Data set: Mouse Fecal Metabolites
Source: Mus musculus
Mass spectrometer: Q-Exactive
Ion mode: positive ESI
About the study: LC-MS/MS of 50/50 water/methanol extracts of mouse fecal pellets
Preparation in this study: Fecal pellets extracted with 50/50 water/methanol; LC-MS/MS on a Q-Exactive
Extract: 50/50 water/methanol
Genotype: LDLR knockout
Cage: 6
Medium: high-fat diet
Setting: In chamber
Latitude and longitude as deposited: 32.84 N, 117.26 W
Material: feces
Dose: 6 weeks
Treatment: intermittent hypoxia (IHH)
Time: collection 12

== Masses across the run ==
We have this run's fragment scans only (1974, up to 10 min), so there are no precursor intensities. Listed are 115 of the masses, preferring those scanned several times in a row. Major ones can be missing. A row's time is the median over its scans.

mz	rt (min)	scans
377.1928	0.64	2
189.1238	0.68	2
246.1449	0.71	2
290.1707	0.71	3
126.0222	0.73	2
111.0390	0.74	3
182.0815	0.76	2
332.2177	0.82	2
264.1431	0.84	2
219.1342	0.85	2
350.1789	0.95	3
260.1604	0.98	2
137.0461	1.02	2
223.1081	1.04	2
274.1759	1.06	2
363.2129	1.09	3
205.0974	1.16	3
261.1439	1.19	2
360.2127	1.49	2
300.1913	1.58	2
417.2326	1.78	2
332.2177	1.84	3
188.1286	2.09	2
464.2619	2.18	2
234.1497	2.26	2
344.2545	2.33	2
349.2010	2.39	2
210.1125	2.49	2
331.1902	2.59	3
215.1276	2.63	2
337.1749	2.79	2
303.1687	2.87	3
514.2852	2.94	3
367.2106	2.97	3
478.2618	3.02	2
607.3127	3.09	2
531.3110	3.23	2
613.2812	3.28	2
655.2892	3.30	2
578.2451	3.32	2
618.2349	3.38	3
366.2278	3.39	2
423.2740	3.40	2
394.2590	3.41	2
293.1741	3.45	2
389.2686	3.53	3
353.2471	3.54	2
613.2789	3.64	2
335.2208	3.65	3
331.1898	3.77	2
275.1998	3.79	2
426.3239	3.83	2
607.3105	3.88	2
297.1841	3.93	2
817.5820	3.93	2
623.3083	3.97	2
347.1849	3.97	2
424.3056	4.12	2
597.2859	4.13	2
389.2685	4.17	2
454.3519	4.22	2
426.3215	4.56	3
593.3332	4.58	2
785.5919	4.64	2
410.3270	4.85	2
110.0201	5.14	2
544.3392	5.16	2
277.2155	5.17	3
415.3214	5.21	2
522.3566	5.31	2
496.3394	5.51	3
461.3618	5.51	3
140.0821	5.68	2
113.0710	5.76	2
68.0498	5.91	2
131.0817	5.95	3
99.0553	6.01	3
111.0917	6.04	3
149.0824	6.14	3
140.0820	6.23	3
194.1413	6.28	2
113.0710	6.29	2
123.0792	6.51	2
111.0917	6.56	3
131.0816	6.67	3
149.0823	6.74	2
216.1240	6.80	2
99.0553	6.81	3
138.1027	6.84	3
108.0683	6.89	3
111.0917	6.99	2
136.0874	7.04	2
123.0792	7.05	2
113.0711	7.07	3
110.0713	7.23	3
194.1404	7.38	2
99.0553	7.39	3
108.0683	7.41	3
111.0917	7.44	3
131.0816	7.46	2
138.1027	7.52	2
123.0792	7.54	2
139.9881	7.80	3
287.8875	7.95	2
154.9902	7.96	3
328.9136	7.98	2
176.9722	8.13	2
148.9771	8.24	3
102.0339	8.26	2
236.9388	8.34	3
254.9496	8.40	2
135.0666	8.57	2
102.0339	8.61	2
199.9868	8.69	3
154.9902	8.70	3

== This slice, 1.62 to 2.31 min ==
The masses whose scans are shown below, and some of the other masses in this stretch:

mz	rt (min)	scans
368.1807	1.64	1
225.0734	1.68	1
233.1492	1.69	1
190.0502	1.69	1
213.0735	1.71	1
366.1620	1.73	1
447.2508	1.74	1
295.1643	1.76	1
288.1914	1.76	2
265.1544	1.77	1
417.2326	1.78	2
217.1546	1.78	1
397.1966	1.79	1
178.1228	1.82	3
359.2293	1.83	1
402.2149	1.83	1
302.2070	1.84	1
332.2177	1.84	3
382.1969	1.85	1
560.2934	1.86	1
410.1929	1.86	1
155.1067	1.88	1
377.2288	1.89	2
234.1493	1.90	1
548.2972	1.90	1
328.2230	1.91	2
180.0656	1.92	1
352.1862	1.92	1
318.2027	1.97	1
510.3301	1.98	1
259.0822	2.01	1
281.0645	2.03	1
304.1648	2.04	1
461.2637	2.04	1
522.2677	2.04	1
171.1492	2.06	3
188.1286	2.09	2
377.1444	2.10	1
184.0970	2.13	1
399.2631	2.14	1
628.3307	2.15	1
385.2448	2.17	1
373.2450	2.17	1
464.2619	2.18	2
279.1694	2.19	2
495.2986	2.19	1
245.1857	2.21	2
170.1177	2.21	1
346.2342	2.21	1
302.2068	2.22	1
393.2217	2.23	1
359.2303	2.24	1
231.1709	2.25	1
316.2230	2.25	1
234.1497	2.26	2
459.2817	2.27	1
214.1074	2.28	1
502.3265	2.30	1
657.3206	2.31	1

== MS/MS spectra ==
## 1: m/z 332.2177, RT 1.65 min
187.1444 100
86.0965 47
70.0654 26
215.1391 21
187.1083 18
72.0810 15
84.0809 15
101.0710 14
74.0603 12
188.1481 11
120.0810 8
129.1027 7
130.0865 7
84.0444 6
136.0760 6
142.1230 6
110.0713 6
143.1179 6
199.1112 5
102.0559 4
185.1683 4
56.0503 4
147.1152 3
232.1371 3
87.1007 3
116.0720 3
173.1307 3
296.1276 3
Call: C15H30N3O5+; most likely C15H29N3O5 as [M+H]+. No structure assigned.
Structure candidates for C15H29N3O5 [M+H]+, most likely first:
- Thr-Leu-Val, CC(C)CC(NC(=O)C(N)C(C)O)C(=O)NC(C(=O)O)C(C)C, p=16%
- Thr-Ile-Val, CCC(C)C(NC(=O)C(N)C(C)O)C(=O)NC(C(=O)O)C(C)C, p=11%
- something else, p=73%
Peaks:
- 70.0654 C4H8N+
- 72.0810 C4H10N+
- 74.0603 C3H8NO+
- 84.0444 C4H6NO+
- 84.0809 C5H10N+
- 86.0965 C5H12N+
- 101.0710 C4H9N2O+
- 110.0713 C5H8N3+
- 120.0810 C8H10N+
- 129.1027 C6H13N2O+
- 130.0865 C6H12NO2+
- 136.0760 C8H10NO+
- 142.1230 C8H16NO+
- 143.1179 C7H15N2O+
- 187.1083 C8H15N2O3+
- 187.1444 C9H19N2O2+
- 199.1112 C14H15O+
- 215.1391 C10H19N2O3+

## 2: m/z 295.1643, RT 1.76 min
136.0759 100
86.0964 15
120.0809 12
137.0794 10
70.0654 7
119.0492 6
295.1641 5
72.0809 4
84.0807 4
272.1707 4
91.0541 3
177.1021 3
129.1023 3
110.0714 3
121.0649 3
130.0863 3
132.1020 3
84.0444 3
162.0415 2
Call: Putatively H-Tyr-Leu-OH (C15H22N2O4, [M+H]+): CC(C)CC(NC(=O)C(N)Cc1ccc(O)cc1)C(=O)O Stereochemistry is not determined. Class: Carboxylic acids and derivatives.
Peaks:
- 70.0654 C4H8N+
- 72.0809 C4H10N+
- 84.0444 C4H6NO+
- 84.0807 C5H10N+
- 86.0964 C5H12N+
- 91.0541 C7H7+
- 119.0492 C8H7O+
- 120.0809 C8H10N+
- 121.0649 C8H9O+
- 129.1023 C6H13N2O+
- 130.0863 C6H12NO2+
- 132.1020 C6H14NO2+
- 136.0759 C8H10NO+
- 177.1021 C10H13N2O+
- 295.1641 C15H23N2O4+ (precursor)

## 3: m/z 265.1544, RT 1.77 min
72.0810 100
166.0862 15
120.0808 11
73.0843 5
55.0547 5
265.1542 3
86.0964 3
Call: [M+H]+ of Valylphenylalanine (C14H20N2O3); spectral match. c1ccccc1CC(NC(=O)C(N)C(C)C)C(=O)O. Belongs to Organic acids and derivatives > Carboxylic acids and derivatives.
Peaks:
- 55.0547 C4H7+
- 72.0810 C4H10N+ valine immonium
- 86.0964 C5H12N+
- 120.0808 C8H10N+ phenylalanine immonium
- 166.0862 C9H12NO2+ (piece *NC(Cc1ccccc1)C(=O)O)
- 265.1542 C14H21N2O3+ (precursor)

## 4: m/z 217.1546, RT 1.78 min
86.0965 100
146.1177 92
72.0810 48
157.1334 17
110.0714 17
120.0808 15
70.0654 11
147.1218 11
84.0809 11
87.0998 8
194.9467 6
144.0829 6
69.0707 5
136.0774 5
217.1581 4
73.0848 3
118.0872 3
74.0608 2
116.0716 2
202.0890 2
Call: C10H21N2O3+; most likely C10H20N2O3 as [M+H]+. No structure assigned. Class: Carboxylic acids and derivatives.
Peaks:
- 69.0707 C5H9+
- 70.0654 C4H8N+
- 72.0810 C4H10N+
- 84.0809 C5H10N+
- 86.0965 C5H12N+
- 120.0808 C8H10N+
- 146.1177 C7H16NO2+ loss of C3H5NO
- 157.1334 C8H17N2O+ loss of C2H4O2

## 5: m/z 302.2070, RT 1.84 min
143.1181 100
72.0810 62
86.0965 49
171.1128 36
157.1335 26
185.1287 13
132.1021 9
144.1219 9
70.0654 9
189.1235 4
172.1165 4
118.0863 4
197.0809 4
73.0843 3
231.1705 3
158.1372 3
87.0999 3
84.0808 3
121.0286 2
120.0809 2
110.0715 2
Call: C14H28N3O4+; most likely C14H27N3O4 as [M+H]+. No structure assigned.
Structure candidates for C14H27N3O4 [M+H]+, most likely first:
- Ala-Val-Ile, CCC(C)C(NC(=O)C(NC(=O)C(C)N)C(C)C)C(=O)O, p=18%
- Ala-Val-Leu, CC(C)CC(NC(=O)C(NC(=O)C(C)N)C(C)C)C(=O)O, p=12%
- something else, p=70%
Peaks:
- 70.0654 C4H8N+
- 72.0810 C4H10N+
- 86.0965 C5H12N+
- 132.1021 C6H14NO2+
- 143.1181 C7H15N2O+
- 157.1335 C8H17N2O+
- 171.1128 C8H15N2O2+
- 185.1287 C9H17N2O2+
- 189.1235 C8H17N2O3+

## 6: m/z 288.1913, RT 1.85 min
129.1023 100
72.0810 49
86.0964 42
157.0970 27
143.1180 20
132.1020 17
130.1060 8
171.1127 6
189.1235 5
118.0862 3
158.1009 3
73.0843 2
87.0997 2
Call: C13H26N3O4+; most likely C13H25N3O4 as [M+H]+. No structure assigned. Class: Carboxylic acids and derivatives.
Structure candidates for C13H25N3O4 [M+H]+, most likely first:
- Gly-Val-Leu, CC(C)CC(NC(=O)C(NC(=O)CN)C(C)C)C(=O)O, p=32%
- Gly-Val-Ile, CCC(C)C(NC(=O)C(NC(=O)CN)C(C)C)C(=O)O, p=7%
- something else, p=61%
Peaks:
- 72.0810 C4H10N+
- 86.0964 C5H12N+
- 129.1023 C6H13N2O+
- 132.1020 C6H14NO2+
- 143.1180 C7H15N2O+
- 157.0970 C7H13N2O2+
- 171.1127 C8H15N2O2+
- 189.1235 C8H17N2O3+ loss of C5H9NO

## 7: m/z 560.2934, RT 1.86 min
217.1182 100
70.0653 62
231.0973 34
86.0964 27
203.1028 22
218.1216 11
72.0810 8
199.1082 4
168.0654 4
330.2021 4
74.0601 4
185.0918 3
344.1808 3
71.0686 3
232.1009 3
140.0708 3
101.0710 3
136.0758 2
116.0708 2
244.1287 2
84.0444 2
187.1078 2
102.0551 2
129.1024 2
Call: C24H42N5O10+; most likely C24H41N5O10 as [M+H]+. No structure assigned. Class: Polypeptides.
Structure candidates for C24H41N5O10 [M+H]+, most likely first:
- CCC(C)C(NC(=O)C(CCC(=O)O)NC(=O)C(N)C(C)O)C(=O)N1CCCC1C(=O)NC(C(=O)O)C(C)O (in silico), p=12%
- CC(C)CC(NC(=O)C(CCC(=O)O)NC(=O)C(N)C(C)O)C(=O)N1CCCC1C(=O)NC(C(=O)O)C(C)O (in silico), p=3%
- something else, p=85%
Peaks:
- 70.0653 C4H8N+
- 72.0810 C4H10N+
- 86.0964 C5H12N+
- 168.0654 C8H10NO3+
- 199.1082 C9H15N2O3+
- 203.1028 C8H15N2O4+
- 217.1182 C9H17N2O4+
- 231.0973 C9H15N2O5+

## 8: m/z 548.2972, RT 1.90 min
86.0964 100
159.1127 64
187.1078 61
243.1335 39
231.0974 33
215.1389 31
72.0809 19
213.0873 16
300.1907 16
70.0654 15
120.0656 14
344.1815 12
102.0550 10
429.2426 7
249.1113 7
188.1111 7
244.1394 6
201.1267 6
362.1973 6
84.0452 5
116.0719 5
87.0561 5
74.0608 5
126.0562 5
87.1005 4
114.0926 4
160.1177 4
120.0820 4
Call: C23H42N5O10+; most likely C23H41N5O10 as [M+H]+. No structure assigned. Class: Carboxylic acids and derivatives.
Structure candidates for C23H41N5O10 [M+H]+, most likely first:
- CC(C)CC(NC(=O)C(NC(=O)C(N)CO)C(C)C)C(=O)NC(CCC(=O)O)C(=O)NC(C(=O)O)C(C)O (in silico), p=14%
- something else, p=86%
Peaks:
- 70.0654 C4H8N+
- 72.0809 C4H10N+
- 74.0608 C3H8NO+
- 84.0452 C4H6NO+
- 86.0964 C5H12N+
- 87.0561 C3H7N2O+
- 102.0550 C4H8NO2+
- 120.0656 C4H10NO3+
- 120.0820 C8H10N+
- 159.1127 C7H15N2O2+
- 187.1078 C8H15N2O3+
- 201.1267 C14H17O+
- 213.0873 C9H13N2O4+
- 215.1389 C10H19N2O3+
- 231.0974 C9H15N2O5+
- 243.1335 C11H19N2O4+
- 249.1113 C14H17O4+
- 300.1907 C14H26N3O4+
- 344.1815 C15H26N3O6+
- 362.1973 C20H28NO5+
- 429.2426 C17H37N2O10+

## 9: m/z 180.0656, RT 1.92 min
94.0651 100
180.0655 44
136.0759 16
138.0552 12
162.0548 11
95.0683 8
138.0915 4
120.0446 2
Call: [M+H]+, C9H9NO3, CC(=O)Nc1ccc(C(=O)O)cc1, 4-Acetamidobenzoic acid [level 2]. (Benzenoids > Benzene and substituted derivatives).
Peaks:
- 94.0651 C6H8N+ loss of C3H2O3
- 120.0446 C7H6NO+ loss of C2H4O2
- 136.0759 C8H10NO+ loss of CO2
- 138.0552 C7H8NO2+ loss of C2H2O
- 162.0548 C9H8NO2+ loss of H2O
- 180.0655 C9H10NO3+ (precursor)

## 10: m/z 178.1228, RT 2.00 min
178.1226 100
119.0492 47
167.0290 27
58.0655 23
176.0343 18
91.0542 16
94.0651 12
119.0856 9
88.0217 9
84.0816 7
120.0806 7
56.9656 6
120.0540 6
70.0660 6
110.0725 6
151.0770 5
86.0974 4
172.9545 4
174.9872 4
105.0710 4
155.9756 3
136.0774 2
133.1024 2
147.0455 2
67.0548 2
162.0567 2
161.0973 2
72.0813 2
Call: C11H16NO+; most likely C11H15NO as [M+H]+. No structure assigned.
Peaks:
- 58.0655 C3H8N+
- 70.0660 C4H8N+
- 84.0816 C5H10N+ loss of C6H6O
- 86.0974 C5H12N+ loss of C6H4O
- 91.0542 C7H7+ loss of C4H9NO
- 94.0651 C6H8N+ loss of C5H8O
- 105.0710 C8H9+ loss of C3H7NO
- 119.0492 C8H7O+ loss of C3H9N
- 119.0856 C9H11+ loss of C2H5NO
- 120.0806 C8H10N+ loss of C3H6O
- 178.1226 C11H16NO+ (precursor)

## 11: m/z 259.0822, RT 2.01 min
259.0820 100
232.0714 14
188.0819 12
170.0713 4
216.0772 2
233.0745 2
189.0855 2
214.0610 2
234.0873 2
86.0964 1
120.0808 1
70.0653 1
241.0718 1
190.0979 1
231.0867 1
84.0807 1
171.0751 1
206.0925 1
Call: C12H11N4O3+; most likely C12H10N4O3 as [M+H]+. No structure assigned. Class: Pteridines and derivatives.
Structure candidates for C12H10N4O3 [M+H]+, most likely first:
- 8-methoxy-7-methyl-1H-benzo[g]pteridine-2,4-dione, COc1cc2nc3[nH]c(=O)[nH]c(=O)c3nc2cc1C, p=9%
- 11-hydroxylumichrome, Cc1cc2nc3[nH]c(=O)[nH]c(=O)c3nc2cc1CO, p=7%
- something else, p=84%
Peaks:
- 170.0713 C10H8N3+ loss of C2H3NO3
- 188.0819 C10H10N3O+ loss of C2HNO2
- 214.0610 C11H8N3O2+ loss of CH3NO
- 216.0772 C11H10N3O2+ loss of HNCO
- 231.0867 C11H11N4O2+ loss of CO
- 232.0714 C11H10N3O3+ loss of HCN
- 241.0718 C12H9N4O2+ loss of H2O
- 259.0820 C12H11N4O3+ (precursor)

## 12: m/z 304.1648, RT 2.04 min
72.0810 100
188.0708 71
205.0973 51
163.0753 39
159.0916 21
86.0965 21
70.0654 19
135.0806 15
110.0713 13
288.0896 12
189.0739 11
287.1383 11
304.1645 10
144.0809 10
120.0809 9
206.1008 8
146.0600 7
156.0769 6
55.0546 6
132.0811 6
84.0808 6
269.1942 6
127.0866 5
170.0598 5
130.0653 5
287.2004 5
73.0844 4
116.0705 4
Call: [M+H]+, C16H21N3O3, CC(C)C(N)C(=O)NC(Cc1c[nH]c2ccccc12)C(=O)O, Val-trp [level 2]. Class: Organic acids and derivatives > Carboxylic acids and derivatives.
Peaks:
- 55.0546 C4H7+
- 70.0654 C4H8N+
- 72.0810 C4H10N+ valine immonium
- 84.0808 C5H10N+
- 86.0965 C5H12N+
- 110.0713 C5H8N3+
- 116.0705 C5H10NO2+
- 120.0809 C8H10N+
- 127.0866 C6H11N2O+
- 130.0653 C9H8N+ indolylmethyl (quinolinium)
- 132.0811 C9H10N+ (piece *Cc1c[nH]c2ccccc12)
- 135.0806 C9H11O+
- 144.0809 C10H10N+
- 146.0600 C9H8NO+
- 156.0769 C6H10N3O2+
- 159.0916 C10H11N2+ tryptophan immonium
- 163.0753 C10H11O2+
- 170.0598 C11H8NO+
- 188.0708 C11H10NO2+ (piece *C(Cc1c[nH]c2ccccc12)C(=O)O)
- 205.0973 C11H13N2O2+ (piece *NC(Cc1c[nH]c2ccccc12)C(=O)O)
- 287.1383 C16H19N2O3+ loss of NH3
- 304.1645 C16H22N3O3+ (precursor)

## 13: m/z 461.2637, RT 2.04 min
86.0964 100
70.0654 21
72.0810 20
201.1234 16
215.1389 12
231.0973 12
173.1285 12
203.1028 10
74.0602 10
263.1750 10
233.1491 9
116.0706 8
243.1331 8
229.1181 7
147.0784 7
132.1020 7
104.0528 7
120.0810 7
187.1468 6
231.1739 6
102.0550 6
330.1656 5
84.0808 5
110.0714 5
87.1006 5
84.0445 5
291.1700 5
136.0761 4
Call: C20H37N4O8+; most likely C20H36N4O8 as [M+H]+. No structure assigned.
Peaks:
- 70.0654 C4H8N+
- 72.0810 C4H10N+
- 74.0602 C3H8NO+
- 84.0445 C4H6NO+
- 84.0808 C5H10N+
- 86.0964 C5H12N+
- 102.0550 C4H8NO2+
- 110.0714 C5H8N3+
- 116.0706 C5H10NO2+
- 120.0810 C8H10N+
- 132.1020 C6H14NO2+
- 136.0761 C8H10NO+
- 173.1285 C8H17N2O2+
- 201.1234 C9H17N2O3+
- 203.1028 C8H15N2O4+
- 215.1389 C10H19N2O3+
- 229.1181 C10H17N2O4+
- 231.0973 C9H15N2O5+
- 231.1739 C16H23O+
- 233.1491 C10H21N2O4+
- 243.1331 C11H19N2O4+
- 263.1750 C15H23N2O2+
- 330.1656 C14H24N3O6+

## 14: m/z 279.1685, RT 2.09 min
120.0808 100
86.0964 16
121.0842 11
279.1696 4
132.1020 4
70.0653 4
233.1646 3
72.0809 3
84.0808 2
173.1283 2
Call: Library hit: H-Phe-Leu-OH; C15H22N2O3; [M+H]+; CC(C)CC(NC(=O)C(N)Cc1ccccc1)C(=O)O. Ambiguous: Phenylalanylisoleucine (CCC(C)C(NC(=O)C(N)Cc1ccccc1)C(=O)O) fits too. Compound class: Carboxylic acids and derivatives.
Peaks:
- 70.0653 C4H8N+
- 72.0809 C4H10N+
- 84.0808 C5H10N+
- 86.0964 C5H12N+
- 120.0808 C8H10N+
- 132.1020 C6H14NO2+
- 233.1646 C14H21N2O+ loss of CH2O2
- 279.1696 C15H23N2O3+ (precursor)

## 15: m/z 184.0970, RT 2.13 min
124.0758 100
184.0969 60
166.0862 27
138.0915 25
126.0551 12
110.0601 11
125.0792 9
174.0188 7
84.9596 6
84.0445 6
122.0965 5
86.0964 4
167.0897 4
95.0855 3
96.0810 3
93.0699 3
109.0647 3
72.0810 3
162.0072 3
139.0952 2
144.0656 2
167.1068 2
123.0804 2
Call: C9H14NO3+; most likely C9H13NO3 as [M+H]+. No structure assigned.
Structure candidates for C9H13NO3 [M+H]+, most likely first:
- CC1(C)OC(=O)C2C(=O)NCCC21, p=7%
- O=C(O)CC12CCCN1C(=O)CC2 (in silico), p=4%
- something else, p=89%
Peaks:
- 84.0445 C4H6NO+
- 86.0964 C5H12N+ loss of C4H2O3
- 110.0601 C6H8NO+ loss of C3H6O2
- 122.0965 C8H12N+ loss of CH2O3
- 124.0758 C7H10NO+ loss of C2H4O2
- 126.0551 C6H8NO2+ loss of C3H6O
- 138.0915 C8H12NO+ loss of CH2O2
- 166.0862 C9H12NO2+ loss of H2O
- 184.0969 C9H14NO3+ (precursor)

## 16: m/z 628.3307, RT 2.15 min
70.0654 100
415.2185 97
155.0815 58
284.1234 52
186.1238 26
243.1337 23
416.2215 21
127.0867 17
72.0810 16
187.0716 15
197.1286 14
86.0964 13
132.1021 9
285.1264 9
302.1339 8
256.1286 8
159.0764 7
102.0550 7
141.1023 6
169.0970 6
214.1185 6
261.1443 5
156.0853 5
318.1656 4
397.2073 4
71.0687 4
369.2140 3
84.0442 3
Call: C27H46N7O10+; most likely C27H45N7O10 as [M+H]+. No structure assigned. Class: Carboxylic acids and derivatives.
Peaks:
- 70.0654 C4H8N+
- 72.0810 C4H10N+
- 86.0964 C5H12N+
- 102.0550 C4H8NO2+
- 127.0867 C6H11N2O+
- 132.1021 C6H14NO2+
- 141.1023 C7H13N2O+
- 155.0815 C7H11N2O2+
- 159.0764 C6H11N2O3+
- 169.0970 C8H13N2O2+
- 186.1238 C8H16N3O2+
- 197.1286 C10H17N2O2+
- 214.1185 C9H16N3O3+
- 243.1337 C11H19N2O4+
- 256.1286 C11H18N3O4+
- 284.1234 C12H18N3O5+
- 302.1339 C12H20N3O6+
- 415.2185 C18H31N4O7+

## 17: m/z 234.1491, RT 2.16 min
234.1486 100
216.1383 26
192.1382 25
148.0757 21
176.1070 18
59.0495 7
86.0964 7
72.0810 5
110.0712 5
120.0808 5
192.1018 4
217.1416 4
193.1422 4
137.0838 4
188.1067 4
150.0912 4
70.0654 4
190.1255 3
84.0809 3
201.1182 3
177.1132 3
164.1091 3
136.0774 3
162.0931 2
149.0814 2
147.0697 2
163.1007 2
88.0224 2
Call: The ion is C14H20NO2+.
Peaks:
- 59.0495 C3H7O+
- 70.0654 C4H8N+
- 72.0810 C4H10N+
- 84.0809 C5H10N+
- 86.0964 C5H12N+
- 120.0808 C8H10N+
- 137.0838 C8H11NO+•
- 148.0757 C9H10NO+ loss of C5H10O
- 150.0912 C9H12NO+ loss of C5H8O
- 176.1070 C11H14NO+ loss of C3H6O
- 188.1067 C12H14NO+ loss of C2H6O
- 192.1018 C11H14NO2+ loss of C3H6
- 192.1382 C12H18NO+ loss of C2H2O
- 216.1383 C14H18NO+ loss of H2O
- 234.1486 C14H20NO2+ (precursor)

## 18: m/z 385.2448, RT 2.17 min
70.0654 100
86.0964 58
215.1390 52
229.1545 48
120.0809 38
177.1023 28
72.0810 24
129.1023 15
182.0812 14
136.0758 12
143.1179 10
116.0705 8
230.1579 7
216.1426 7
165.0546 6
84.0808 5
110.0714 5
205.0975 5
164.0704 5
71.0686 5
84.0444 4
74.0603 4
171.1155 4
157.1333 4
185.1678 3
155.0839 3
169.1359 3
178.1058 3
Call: C18H33N4O5+; most likely C18H32N4O5 as [M+H]+. No structure assigned. Class: Polypeptides.
Peaks:
- 70.0654 C4H8N+
- 72.0810 C4H10N+
- 84.0444 C4H6NO+
- 84.0808 C5H10N+
- 86.0964 C5H12N+
- 110.0714 C5H8N3+
- 116.0705 C5H10NO2+
- 120.0809 C8H10N+
- 129.1023 C6H13N2O+
- 136.0758 C8H10NO+
- 143.1179 C7H15N2O+
- 164.0704 C9H10NO2+
- 165.0546 C9H9O3+
- 177.1023 C10H13N2O+
- 182.0812 C9H12NO3+
- 205.0975 C11H13N2O2+
- 215.1390 C10H19N2O3+
- 229.1545 C11H21N2O3+

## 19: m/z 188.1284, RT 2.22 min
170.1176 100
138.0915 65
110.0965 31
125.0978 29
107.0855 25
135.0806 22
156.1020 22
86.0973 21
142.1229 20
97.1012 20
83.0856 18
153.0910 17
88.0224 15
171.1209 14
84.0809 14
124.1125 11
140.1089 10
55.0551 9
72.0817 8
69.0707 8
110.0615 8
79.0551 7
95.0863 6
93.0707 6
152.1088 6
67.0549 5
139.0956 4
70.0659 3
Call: The ion is C9H18NO3+.
Peaks:
- 55.0551 C4H7+
- 67.0549 C5H7+
- 69.0707 C5H9+
- 72.0817 C4H10N+
- 79.0551 C6H7+
- 83.0856 C6H11+
- 84.0809 C5H10N+
- 86.0973 C5H12N+
- 93.0707 C7H9+
- 95.0863 C7H11+ loss of C2H7NO3
- 97.1012 C7H13+ loss of C2H5NO3
- 107.0855 C8H11+
- 110.0965 C7H12N+ loss of C2H6O3
- 124.1125 C8H14N+ loss of CH2O2 + H2O
- 135.0806 C9H11O+ loss of 2 H2O + NH3
- 138.0915 C8H12NO+
- 142.1229 C8H16NO+ loss of CH2O2
- 153.0910 C9H13O2+ loss of H2O + NH3
- 156.1020 C8H14NO2+ loss of CH4O
- 170.1176 C9H16NO2+ loss of H2O

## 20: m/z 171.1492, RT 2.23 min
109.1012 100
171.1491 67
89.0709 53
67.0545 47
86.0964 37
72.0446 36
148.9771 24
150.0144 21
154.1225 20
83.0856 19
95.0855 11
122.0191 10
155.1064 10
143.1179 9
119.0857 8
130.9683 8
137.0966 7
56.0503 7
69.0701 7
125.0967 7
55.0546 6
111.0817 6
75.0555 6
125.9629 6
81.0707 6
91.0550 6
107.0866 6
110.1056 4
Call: Ion formula probably C9H19N2O+.
Peaks:
- 55.0546 C4H7+
- 56.0503 C3H6N+
- 67.0545 C5H7+
- 69.0701 C5H9+
- 72.0446 C3H6NO+ loss of C6H13N
- 75.0555 C2H7N2O+ loss of C7H12
- 81.0707 C6H9+ loss of C3H10N2O
- 83.0856 C6H11+ loss of C3H8N2O
- 86.0964 C5H12N+ loss of C4H7NO
- 89.0709 C3H9N2O+ loss of C6H10
- 91.0550 C7H7+
- 95.0855 C7H11+ loss of C2H8N2O
- 107.0866 C8H11+
- 109.1012 C8H13+ loss of CH6N2O
- 125.0967 C8H13O+ loss of CH6N2
- 143.1179 C7H15N2O+ loss of C2H4
- 154.1225 C9H16NO+ loss of NH3
- 171.1491 C9H19N2O+ (precursor)

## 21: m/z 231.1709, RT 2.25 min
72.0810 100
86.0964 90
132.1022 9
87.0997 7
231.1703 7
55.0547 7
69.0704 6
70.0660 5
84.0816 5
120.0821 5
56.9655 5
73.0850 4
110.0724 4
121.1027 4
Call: The ion is C11H23N2O3+. Class: Carboxylic acids and derivatives.
Peaks:
- 55.0547 C4H7+
- 69.0704 C5H9+
- 70.0660 C4H8N+
- 72.0810 C4H10N+
- 84.0816 C5H10N+
- 86.0964 C5H12N+
- 132.1022 C6H14NO2+ loss of C5H9NO
- 231.1703 C11H23N2O3+ (precursor)

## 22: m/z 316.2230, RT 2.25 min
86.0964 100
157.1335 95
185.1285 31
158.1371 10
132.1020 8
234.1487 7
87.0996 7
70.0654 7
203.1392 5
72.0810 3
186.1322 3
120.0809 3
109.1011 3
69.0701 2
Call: C15H30N3O4+; most likely C15H29N3O4 as [M+H]+. No structure assigned.
Structure candidates for C15H29N3O4 [M+H]+, most likely first:
- Ala-Ile-Ile, CCC(C)C(NC(=O)C(NC(=O)C(C)N)C(C)CC)C(=O)O, p=8%
- Ala-Ile-Leu, CCC(C)C(NC(=O)C(C)N)C(=O)NC(CC(C)C)C(=O)O, p=6%
- Ala-Leu-Ile, CCC(C)C(NC(=O)C(CC(C)C)NC(=O)C(C)N)C(=O)O, p=5%
- Ala-Leu-Leu, CC(C)CC(NC(=O)C(CC(C)C)NC(=O)C(C)N)C(=O)O, p=3%
- something else, p=78%
Peaks:
- 70.0654 C4H8N+
- 86.0964 C5H12N+
- 132.1020 C6H14NO2+
- 157.1335 C8H17N2O+
- 185.1285 C9H17N2O2+
- 203.1392 C9H19N2O3+
- 234.1487 C14H20NO2+

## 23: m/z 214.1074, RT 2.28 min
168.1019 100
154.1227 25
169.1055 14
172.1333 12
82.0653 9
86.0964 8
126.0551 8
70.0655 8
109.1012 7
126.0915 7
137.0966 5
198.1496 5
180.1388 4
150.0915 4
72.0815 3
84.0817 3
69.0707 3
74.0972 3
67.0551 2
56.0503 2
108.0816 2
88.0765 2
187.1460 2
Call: C10H16NO4+; most likely C10H15NO4 as [M+H]+. No structure assigned. Class: Carboxylic acids and derivatives.
Structure candidates for C10H15NO4 [M+H]+, most likely first:
- kainic acid, C=C(C)C1CNC(C(=O)O)C1CC(=O)O, p=7%
- 2-(2,5-dihydroxypyrrol-1-yl)-4-methylpentanoic acid, CC(C)CC(C(=O)O)n1c(O)ccc1O, p=7%
- CC1(C)OC(=O)CC2C(C(=O)O)NCC21, p=5%
- 4-methyl-2-(prop-2-ynoxycarbonylamino)pentanoic acid, C#CCOC(=O)NC(CC(C)C)C(=O)O, p=3%
- something else, p=78%
Peaks:
- 70.0655 C4H8N+
- 82.0653 C5H8N+
- 86.0964 C5H12N+
- 109.1012 C8H13+
- 126.0551 C6H8NO2+ loss of C4H8O2
- 126.0915 C7H12NO+ loss of C3H4O3
- 137.0966 C9H13O+ loss of CH3NO3
- 168.1019 C9H14NO2+ loss of CH2O2

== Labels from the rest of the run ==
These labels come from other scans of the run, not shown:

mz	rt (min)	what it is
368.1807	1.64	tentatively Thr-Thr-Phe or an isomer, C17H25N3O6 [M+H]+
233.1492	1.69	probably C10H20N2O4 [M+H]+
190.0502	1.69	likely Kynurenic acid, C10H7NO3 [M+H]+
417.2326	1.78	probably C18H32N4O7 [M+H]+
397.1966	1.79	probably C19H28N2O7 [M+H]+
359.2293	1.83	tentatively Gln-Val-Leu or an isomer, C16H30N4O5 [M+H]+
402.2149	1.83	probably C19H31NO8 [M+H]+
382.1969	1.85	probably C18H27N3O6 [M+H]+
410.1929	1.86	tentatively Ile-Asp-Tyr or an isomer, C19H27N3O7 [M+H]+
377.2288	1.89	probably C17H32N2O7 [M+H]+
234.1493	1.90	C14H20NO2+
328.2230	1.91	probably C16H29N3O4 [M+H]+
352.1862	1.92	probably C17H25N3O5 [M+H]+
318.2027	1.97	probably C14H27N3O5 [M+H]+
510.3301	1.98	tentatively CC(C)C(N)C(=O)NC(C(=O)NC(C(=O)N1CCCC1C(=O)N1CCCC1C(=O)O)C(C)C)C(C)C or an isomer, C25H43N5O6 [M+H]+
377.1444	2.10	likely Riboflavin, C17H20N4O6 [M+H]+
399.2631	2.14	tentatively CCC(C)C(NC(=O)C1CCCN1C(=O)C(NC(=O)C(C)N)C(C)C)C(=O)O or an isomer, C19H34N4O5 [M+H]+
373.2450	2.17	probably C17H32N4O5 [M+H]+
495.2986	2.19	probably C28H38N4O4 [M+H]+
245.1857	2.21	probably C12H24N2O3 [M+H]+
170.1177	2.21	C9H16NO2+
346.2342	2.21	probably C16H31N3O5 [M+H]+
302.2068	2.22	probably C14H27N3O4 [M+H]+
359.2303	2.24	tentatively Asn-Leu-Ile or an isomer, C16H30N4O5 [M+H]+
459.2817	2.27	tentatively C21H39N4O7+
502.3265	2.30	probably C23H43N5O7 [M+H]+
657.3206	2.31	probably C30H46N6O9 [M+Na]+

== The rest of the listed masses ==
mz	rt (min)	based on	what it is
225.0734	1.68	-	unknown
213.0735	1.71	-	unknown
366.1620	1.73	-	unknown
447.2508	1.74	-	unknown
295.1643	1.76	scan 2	putatively H-Tyr-Leu-OH or an isomer, C15H22N2O4 [M+H]+
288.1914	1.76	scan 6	probably C13H25N3O4 [M+H]+
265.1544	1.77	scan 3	putatively Valylphenylalanine, C14H20N2O3 [M+H]+
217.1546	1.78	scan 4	probably C10H20N2O3 [M+H]+
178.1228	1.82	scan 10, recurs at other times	probably C11H15NO [M+H]+ (perhaps background, or a peak's tail)
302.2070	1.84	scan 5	probably C14H27N3O4 [M+H]+
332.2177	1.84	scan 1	probably C15H29N3O5 [M+H]+
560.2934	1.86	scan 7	probably C24H41N5O10 [M+H]+
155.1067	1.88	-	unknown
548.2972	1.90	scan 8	probably C23H41N5O10 [M+H]+
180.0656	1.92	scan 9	putatively 4-Acetamidobenzoic acid, C9H9NO3 [M+H]+
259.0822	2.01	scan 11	probably C12H10N4O3 [M+H]+
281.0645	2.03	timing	probably [M+Na]+ of the molecule that gives 259.0822 (C12H10N4O3)
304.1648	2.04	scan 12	putatively Val-trp, C16H21N3O3 [M+H]+
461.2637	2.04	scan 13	probably C20H36N4O8 [M+H]+
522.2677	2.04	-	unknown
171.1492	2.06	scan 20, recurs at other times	tentatively C9H19N2O+ (perhaps background, or a peak's tail)
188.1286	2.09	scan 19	C9H18NO3+
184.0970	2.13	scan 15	probably C9H13NO3 [M+H]+
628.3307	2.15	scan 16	probably C27H45N7O10 [M+H]+
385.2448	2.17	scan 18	probably C18H32N4O5 [M+H]+
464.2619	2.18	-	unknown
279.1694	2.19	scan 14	putatively H-Phe-Leu-OH or an isomer, C15H22N2O3 [M+H]+
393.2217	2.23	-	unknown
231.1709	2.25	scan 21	C11H23N2O3+
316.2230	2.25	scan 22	probably C15H29N3O4 [M+H]+
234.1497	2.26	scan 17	C14H20NO2+
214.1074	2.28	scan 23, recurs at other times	probably C10H15NO4 [M+H]+ (perhaps background, or a peak's tail)

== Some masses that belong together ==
- At 2.01 min, 2 masses probably come from one molecule, C12H10N4O3: 259.0822 [M+H]+ and 281.0645 [M+Na]+.